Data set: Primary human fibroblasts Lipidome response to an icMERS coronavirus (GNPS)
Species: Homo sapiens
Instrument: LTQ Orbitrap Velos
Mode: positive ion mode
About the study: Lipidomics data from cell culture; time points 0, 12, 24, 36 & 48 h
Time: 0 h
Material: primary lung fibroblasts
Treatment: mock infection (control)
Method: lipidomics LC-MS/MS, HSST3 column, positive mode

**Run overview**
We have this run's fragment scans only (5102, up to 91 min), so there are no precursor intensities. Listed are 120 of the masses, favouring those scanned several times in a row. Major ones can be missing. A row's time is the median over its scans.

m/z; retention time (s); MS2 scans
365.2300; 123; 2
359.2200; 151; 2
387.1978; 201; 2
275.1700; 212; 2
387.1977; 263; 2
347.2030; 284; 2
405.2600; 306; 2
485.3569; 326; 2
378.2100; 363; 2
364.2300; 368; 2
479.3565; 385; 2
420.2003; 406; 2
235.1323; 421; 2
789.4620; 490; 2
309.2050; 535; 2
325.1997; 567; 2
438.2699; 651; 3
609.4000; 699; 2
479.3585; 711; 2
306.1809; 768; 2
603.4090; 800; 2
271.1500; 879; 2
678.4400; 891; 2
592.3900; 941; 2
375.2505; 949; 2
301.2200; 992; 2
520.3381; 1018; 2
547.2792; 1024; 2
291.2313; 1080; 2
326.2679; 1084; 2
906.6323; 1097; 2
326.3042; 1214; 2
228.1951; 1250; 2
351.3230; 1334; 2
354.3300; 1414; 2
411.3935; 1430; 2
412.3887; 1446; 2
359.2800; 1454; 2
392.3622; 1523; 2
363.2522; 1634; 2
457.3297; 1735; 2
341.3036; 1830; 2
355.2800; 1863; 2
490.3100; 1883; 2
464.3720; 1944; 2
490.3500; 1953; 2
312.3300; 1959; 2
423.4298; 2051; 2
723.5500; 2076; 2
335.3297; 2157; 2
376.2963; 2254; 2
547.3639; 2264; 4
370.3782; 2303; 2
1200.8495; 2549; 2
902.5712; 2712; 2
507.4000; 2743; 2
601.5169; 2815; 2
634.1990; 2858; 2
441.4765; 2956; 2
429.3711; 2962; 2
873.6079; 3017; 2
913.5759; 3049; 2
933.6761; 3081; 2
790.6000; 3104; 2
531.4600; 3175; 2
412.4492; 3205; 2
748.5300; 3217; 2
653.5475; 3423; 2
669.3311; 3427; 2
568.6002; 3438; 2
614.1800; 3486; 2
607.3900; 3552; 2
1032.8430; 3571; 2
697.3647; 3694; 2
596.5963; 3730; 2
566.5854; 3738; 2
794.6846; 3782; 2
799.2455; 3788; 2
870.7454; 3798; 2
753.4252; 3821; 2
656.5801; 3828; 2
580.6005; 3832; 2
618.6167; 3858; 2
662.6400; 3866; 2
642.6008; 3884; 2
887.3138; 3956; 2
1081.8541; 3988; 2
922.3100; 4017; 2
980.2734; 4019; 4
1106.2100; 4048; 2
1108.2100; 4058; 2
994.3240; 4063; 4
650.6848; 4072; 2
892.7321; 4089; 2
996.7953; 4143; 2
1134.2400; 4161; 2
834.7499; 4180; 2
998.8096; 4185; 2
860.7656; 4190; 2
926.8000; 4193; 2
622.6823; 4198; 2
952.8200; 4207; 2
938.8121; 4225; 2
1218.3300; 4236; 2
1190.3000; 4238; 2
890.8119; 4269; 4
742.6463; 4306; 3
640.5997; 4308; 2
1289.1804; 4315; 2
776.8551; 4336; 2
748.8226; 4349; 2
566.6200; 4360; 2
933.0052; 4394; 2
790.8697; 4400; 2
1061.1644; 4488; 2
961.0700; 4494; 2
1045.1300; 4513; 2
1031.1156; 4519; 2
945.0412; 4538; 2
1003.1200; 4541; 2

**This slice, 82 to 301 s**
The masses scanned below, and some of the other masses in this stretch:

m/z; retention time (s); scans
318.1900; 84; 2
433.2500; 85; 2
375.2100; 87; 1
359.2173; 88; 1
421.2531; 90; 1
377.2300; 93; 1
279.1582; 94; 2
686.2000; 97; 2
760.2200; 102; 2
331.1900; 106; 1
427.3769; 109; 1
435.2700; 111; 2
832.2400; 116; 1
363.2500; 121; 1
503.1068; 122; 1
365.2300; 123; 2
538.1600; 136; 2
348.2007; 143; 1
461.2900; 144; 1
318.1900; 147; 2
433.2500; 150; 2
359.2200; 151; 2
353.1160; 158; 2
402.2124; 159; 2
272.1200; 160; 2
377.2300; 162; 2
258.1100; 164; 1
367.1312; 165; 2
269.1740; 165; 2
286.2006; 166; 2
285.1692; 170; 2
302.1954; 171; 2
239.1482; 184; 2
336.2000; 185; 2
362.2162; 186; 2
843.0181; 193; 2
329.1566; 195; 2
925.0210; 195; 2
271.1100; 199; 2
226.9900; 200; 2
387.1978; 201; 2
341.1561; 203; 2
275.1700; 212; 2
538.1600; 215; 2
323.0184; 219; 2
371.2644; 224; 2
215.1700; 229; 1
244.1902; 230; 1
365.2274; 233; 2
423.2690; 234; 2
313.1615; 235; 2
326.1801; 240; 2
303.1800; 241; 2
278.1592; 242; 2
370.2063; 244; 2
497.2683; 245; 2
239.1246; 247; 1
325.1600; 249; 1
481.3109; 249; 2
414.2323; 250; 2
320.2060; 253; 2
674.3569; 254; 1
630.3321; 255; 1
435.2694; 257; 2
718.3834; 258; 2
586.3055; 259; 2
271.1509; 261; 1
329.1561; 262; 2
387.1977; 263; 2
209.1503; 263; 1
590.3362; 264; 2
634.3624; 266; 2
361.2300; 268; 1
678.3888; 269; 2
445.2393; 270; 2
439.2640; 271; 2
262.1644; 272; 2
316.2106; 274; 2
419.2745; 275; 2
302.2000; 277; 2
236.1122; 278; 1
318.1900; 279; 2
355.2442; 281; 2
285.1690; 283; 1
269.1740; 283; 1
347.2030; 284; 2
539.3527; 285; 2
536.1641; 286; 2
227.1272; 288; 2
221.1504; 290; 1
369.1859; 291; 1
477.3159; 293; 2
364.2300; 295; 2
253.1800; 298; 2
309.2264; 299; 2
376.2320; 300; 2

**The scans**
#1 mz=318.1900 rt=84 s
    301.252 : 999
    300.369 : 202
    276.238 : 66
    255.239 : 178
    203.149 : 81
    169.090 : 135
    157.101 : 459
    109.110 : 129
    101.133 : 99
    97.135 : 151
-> The ion is C15H28NO6+. A better scan would help confirm this. Much of the strong signal is not assigned to this ion.

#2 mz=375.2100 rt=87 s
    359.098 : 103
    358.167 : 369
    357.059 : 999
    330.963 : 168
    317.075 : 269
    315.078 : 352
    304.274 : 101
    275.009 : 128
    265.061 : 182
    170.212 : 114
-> Ion formula probably C20H32NaO5+. A better scan would help confirm this. Much of the strong signal is not assigned to this ion.

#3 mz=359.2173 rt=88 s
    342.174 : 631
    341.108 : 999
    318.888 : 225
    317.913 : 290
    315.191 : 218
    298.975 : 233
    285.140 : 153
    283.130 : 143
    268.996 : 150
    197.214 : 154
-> Ion formula probably C20H32NaO4+. Much of the strong signal is not assigned to this ion.

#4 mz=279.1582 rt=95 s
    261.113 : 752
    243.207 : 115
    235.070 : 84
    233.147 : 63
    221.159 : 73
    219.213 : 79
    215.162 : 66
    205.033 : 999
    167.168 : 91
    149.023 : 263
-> The ion is C16H23O4+. A better scan would help confirm this. Much of the strong signal is not assigned to this ion.

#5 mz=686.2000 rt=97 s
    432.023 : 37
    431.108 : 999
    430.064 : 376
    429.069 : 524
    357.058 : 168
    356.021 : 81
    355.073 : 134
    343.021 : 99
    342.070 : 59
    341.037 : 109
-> Reads as siloxane background ion. A better scan would help confirm this. (p = 0.93)

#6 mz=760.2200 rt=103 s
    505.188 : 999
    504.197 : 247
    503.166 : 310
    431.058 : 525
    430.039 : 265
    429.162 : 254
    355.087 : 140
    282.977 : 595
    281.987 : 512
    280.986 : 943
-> Reads as siloxane background ion. A better scan would help confirm this. (p = 0.93)

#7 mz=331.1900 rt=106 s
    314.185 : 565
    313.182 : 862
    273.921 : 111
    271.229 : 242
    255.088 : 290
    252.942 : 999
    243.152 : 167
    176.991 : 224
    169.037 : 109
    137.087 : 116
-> Ion formula probably C20H27O4+. A better scan would help confirm this. Much of the strong signal is not assigned to this ion.

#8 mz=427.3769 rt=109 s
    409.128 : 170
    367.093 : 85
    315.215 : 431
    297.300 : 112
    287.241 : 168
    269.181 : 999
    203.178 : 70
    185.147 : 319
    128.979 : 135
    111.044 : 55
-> Ion formula probably C26H51O4+. A better scan would help confirm this. Much of the strong signal is not assigned to this ion.

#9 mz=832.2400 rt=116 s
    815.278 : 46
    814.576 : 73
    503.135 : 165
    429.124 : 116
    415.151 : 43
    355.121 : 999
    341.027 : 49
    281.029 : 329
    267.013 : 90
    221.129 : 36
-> Reads as siloxane background ion. A better scan would help confirm this. (p = 0.90)

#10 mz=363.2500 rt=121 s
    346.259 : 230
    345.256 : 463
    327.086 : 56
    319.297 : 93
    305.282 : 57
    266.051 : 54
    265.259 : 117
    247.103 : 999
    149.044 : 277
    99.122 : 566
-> Ion formula probably C22H35O4+. A better scan would help confirm this. Much of the strong signal is not assigned to this ion.

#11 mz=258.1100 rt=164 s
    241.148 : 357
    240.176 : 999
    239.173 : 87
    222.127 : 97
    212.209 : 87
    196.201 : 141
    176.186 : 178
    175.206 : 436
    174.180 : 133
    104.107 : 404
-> Ion formula probably C8H21NO6P+. A better scan would help confirm this. Much of the strong signal is not assigned to this ion.

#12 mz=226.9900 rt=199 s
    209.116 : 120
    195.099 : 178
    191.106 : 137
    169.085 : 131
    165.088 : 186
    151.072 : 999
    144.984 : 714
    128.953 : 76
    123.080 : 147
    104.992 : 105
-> Reads as inorganic or metal-containing ion. A better scan would help confirm this. (p = 0.77)

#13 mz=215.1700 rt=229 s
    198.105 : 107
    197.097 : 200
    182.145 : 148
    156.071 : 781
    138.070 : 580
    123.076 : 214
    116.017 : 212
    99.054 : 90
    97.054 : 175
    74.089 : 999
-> Not annotated.

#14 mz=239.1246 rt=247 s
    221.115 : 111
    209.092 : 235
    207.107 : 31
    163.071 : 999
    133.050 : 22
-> Precursor loses H2O to 221.115.

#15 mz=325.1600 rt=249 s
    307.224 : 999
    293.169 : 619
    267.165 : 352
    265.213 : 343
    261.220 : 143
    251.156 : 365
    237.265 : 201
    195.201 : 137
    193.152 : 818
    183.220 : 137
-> The ion is C15H26NaO6+. This ion alone may not settle the call. Much of the strong signal is not assigned to this ion.

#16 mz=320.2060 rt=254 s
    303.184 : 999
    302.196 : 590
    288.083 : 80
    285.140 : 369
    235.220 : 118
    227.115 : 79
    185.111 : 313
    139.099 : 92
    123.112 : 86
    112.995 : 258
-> The ion is C15H30NO6+. A better scan would help confirm this. Much of the strong signal is not assigned to this ion.

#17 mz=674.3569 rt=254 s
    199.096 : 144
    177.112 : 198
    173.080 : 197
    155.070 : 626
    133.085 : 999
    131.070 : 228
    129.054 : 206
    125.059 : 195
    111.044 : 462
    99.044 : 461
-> Likely formula C29H52O16 ([M+NH4]+, ion C29H56NO16+). (p = 0.86).
Peaks:
199.096 C10H15O4+
177.112 C8H17O4+
173.080 C8H13O4+
155.070 C8H11O3+
133.085 C6H13O3+
131.070 C6H11O3+
129.054 C6H9O3+
125.059 C7H9O2+
111.044 C6H7O2+
99.044 C5H7O2+

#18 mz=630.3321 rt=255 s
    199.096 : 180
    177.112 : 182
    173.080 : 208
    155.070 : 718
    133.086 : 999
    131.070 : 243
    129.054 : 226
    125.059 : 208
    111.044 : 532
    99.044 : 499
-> Candidate ion formulas, none certain: C27H52NO15+, score 0.38.

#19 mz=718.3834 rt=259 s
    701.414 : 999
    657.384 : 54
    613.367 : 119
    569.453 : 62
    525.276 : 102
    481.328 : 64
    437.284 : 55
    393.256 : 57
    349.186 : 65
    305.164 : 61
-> Ion formula probably C31H60NO17+. A better scan would help confirm this. Much of the strong signal is not assigned to this ion.

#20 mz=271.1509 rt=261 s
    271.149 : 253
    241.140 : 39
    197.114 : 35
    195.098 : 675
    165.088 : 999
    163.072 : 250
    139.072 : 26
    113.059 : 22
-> Unknown.

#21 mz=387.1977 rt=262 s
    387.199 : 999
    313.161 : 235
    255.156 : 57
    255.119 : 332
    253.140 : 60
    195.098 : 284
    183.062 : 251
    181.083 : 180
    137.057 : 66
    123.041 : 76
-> Likely formula C17H32O8 ([M+Na]+, ion C17H32NaO8+). (p = 0.86).
Peaks:
387.199 precursor
313.161 C14H26NaO6+ loss of C3H6O2
255.156 C12H24NaO4+ loss of C5H8O4
255.119 C11H20NaO5+ loss of C6H12O3
253.140 C12H22NaO4+ loss of C5H10O4
195.098 C9H16NaO3+ loss of C8H16O5
183.062 C7H12NaO4+
181.083 C8H14NaO3+
137.057 C6H10NaO2+
123.041 C5H8NaO2+

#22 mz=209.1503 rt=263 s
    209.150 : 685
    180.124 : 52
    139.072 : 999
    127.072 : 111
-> Unknown.

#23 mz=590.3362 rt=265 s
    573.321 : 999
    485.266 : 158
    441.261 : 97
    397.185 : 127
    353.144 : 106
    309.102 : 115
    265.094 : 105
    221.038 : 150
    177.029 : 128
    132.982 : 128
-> The ion is C25H52NO14+. A better scan would help confirm this. Much of the strong signal is not assigned to this ion.

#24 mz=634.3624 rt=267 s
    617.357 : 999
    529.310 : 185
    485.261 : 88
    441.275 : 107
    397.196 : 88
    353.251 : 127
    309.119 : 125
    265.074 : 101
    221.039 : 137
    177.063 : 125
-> The ion is C27H56NO15+. A better scan would help confirm this. (p = 0.90).
Peaks:
353.251 C17H37O7+
309.119 C12H21O9+
265.074 C16H11NO3+•

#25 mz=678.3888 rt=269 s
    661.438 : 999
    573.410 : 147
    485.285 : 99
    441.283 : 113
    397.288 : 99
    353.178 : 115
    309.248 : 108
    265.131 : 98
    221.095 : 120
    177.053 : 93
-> The ion is C29H60NO16+. A better scan would help confirm this. Much of the strong signal is not assigned to this ion.

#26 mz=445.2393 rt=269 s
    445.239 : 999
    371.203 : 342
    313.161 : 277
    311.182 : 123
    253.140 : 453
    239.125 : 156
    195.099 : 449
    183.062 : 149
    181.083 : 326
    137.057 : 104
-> Ion formula probably C20H38NaO9+. (p = 0.69).
Peaks:
445.239 precursor
313.161 C14H26NaO6+ loss of C6H12O3
311.182 C15H28NaO5+ loss of C5H10O4
253.140 C12H22NaO4+ loss of C8H16O5
239.125 C11H20NaO4+
195.099 C9H16NaO3+
183.062 C7H12NaO4+
181.083 C8H14NaO3+
137.057 C6H10NaO2+

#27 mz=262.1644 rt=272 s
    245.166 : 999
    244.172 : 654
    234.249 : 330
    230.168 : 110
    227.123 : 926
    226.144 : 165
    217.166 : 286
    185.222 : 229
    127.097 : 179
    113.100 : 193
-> Precursor loses 2 H2O to 226.144.

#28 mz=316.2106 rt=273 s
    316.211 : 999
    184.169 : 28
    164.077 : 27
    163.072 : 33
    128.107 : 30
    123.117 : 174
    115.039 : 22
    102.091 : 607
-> Likely formula C16H29NO5 ([M+H]+, ion C16H30NO5+). (p = 0.89). Likely class: Fatty Acyls.
Peaks:
316.211 precursor
184.169 C11H22NO+ loss of C5H8O4
128.107 C7H14NO+ loss of C9H16O4
123.117 C9H15+ loss of C7H15NO5
102.091 C5H12NO+
Structure candidates for C16H29NO5 [M+H]+, most likely first:
11% COC(=O)CCC(=O)OCCN1C(C)(C)CC(O)CC1(C)C
3% CC1(C)CC(OC(=O)CCCC(=O)O)CC(C)(C)N1CCO (in silico)
3% COC(=O)CCC(=O)OC1CC(C)(C)N(CCO)C(C)(C)C1 (in silico)
83% other

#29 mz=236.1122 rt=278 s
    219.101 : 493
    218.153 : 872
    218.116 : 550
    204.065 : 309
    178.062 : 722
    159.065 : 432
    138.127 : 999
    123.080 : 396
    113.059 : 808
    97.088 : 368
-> No annotation.

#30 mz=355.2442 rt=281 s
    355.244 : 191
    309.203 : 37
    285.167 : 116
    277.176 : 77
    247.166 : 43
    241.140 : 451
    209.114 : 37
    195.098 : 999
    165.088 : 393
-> Not annotated.

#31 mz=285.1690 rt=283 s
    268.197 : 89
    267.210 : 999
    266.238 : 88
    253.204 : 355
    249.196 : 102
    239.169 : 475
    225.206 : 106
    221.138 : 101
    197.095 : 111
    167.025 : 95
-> Ion formula probably C15H25O5+. A better scan would help confirm this. Much of the strong signal is not assigned to this ion.

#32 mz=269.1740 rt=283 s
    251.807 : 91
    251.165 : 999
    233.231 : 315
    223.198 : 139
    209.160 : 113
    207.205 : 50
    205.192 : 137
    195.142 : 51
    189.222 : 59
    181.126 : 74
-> Ion formula probably C15H25O4+. A better scan would help confirm this.

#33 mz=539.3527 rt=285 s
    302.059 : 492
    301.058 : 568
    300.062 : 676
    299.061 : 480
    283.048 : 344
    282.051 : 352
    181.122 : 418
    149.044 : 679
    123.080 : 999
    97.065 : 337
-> No annotation.

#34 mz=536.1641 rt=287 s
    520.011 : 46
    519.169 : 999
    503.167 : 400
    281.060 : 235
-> Reads as siloxane background ion. A better scan would help confirm this. (p = 0.93)

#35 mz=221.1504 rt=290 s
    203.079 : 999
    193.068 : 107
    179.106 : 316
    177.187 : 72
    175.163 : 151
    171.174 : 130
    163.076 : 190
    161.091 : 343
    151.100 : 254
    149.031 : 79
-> By mass alone: 161.091 C6H13N2O3+.

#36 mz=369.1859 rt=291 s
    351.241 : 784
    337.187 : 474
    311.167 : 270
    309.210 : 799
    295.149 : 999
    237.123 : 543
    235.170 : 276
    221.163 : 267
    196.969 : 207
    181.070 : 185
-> Ion formula probably C17H30NaO7+. This ion alone may not settle the call. Much of the strong signal is not assigned to this ion.

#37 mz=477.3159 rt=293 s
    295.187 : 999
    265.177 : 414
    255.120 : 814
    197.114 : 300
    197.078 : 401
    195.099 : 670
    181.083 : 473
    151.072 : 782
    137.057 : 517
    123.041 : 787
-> Not annotated.

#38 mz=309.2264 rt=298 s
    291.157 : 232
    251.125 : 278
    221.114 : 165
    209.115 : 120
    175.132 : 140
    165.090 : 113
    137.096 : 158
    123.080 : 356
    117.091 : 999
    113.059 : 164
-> Tentatively PPG (5), CC(O)COC(C)COC(C)COC(C)COC(C)CO or a related isomer (C15H32O6, [M+H]+). (p = 0.52).
Peaks:
175.132 C9H19O3+ loss of C6H14O3
165.090 C10H13O2+
137.096 C9H13O+
123.080 C8H11O+
117.091 C6H13O2+ loss of C9H20O4
113.059 C6H9O2+
Structure candidates for C15H32O6 [M+H]+, most likely first:
24% PPG (5), CC(O)COC(C)COC(C)COC(C)COC(C)CO
8% 1,2,3-Tris((1-ethoxy)ethoxy)propane, CCOC(C)OCC(COC(C)OCC)OC(C)OCC
68% other

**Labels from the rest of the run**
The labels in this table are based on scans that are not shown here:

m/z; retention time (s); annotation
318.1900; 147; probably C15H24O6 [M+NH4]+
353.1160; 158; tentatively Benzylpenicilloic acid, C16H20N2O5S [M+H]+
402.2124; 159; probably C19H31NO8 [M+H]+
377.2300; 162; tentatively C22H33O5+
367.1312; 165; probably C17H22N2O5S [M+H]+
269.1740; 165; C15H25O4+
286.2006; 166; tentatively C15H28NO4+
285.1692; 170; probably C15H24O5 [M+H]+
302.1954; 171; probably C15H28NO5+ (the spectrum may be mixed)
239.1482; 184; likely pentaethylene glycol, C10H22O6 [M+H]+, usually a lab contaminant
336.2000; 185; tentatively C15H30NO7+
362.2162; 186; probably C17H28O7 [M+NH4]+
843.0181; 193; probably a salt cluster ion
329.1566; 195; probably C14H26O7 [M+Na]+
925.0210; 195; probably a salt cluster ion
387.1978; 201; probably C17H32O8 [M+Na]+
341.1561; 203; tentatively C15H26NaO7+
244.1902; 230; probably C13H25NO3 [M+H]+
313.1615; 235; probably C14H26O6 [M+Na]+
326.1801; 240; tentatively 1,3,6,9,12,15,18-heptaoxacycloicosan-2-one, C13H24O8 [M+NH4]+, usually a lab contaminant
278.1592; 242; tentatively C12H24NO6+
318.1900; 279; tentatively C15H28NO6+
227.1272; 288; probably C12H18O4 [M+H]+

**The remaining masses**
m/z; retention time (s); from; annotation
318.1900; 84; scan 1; probably C15H28NO6+ (the spectrum may be mixed)
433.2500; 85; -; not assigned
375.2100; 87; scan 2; tentatively C20H32NaO5+ (the spectrum may be mixed)
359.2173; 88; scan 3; tentatively C20H32NaO4+ (the spectrum may be mixed)
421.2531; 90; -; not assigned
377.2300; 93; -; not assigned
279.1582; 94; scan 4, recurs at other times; probably C16H23O4+ (the spectrum may be mixed) (perhaps background, or a peak's tail)
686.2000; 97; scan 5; probably a siloxane background ion
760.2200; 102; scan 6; probably a siloxane background ion
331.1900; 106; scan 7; tentatively C20H27O4+ (the spectrum may be mixed)
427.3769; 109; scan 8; tentatively C26H51O4+ (the spectrum may be mixed)
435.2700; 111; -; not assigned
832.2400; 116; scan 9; probably a siloxane background ion
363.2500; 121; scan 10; tentatively C22H35O4+ (the spectrum may be mixed)
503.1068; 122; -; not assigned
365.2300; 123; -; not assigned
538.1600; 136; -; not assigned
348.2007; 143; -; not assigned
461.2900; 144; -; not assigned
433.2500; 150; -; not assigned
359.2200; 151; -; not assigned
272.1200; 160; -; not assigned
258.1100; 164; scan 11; tentatively C8H21NO6P+ (the spectrum may be mixed)
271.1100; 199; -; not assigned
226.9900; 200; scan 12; probably an inorganic or metal-containing ion
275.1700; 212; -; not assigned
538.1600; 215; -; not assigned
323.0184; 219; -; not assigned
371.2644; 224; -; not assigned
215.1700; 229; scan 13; not assigned
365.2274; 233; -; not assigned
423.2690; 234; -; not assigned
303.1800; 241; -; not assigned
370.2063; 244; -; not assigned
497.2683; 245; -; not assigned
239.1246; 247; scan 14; not assigned
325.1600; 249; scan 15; probably C15H26NaO6+ (the spectrum may be mixed)
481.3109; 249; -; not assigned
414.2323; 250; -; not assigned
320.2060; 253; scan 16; probably C15H30NO6+ (the spectrum may be mixed)
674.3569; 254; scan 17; probably C29H52O16 [M+NH4]+
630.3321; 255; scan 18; not assigned
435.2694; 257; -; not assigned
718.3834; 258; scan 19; tentatively C31H60NO17+ (the spectrum may be mixed)
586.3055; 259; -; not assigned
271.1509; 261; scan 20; not assigned
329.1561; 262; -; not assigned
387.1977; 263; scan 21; probably C17H32O8 [M+Na]+
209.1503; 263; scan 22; not assigned
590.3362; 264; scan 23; probably C25H52NO14+ (the spectrum may be mixed)
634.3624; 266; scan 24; probably C27H56NO15+
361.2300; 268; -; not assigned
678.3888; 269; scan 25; probably C29H60NO16+ (the spectrum may be mixed)
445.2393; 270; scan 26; tentatively C20H38NaO9+
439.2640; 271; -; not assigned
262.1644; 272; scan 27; not assigned
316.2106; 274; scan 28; probably C16H29NO5 [M+H]+
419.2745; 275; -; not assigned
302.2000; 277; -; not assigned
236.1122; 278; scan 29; not assigned
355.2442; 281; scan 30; not assigned
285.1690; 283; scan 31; tentatively C15H25O5+ (the spectrum may be mixed)
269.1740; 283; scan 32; tentatively C15H25O4+
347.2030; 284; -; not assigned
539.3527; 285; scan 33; not assigned
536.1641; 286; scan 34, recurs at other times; probably a siloxane background ion (perhaps background, or a peak's tail)
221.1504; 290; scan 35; not assigned
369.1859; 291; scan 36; tentatively C17H30NaO7+ (the spectrum may be mixed)
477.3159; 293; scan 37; not assigned
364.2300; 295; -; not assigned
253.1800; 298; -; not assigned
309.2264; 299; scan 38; tentatively PPG (5) or an isomer, C15H32O6 [M+H]+, usually a lab contaminant
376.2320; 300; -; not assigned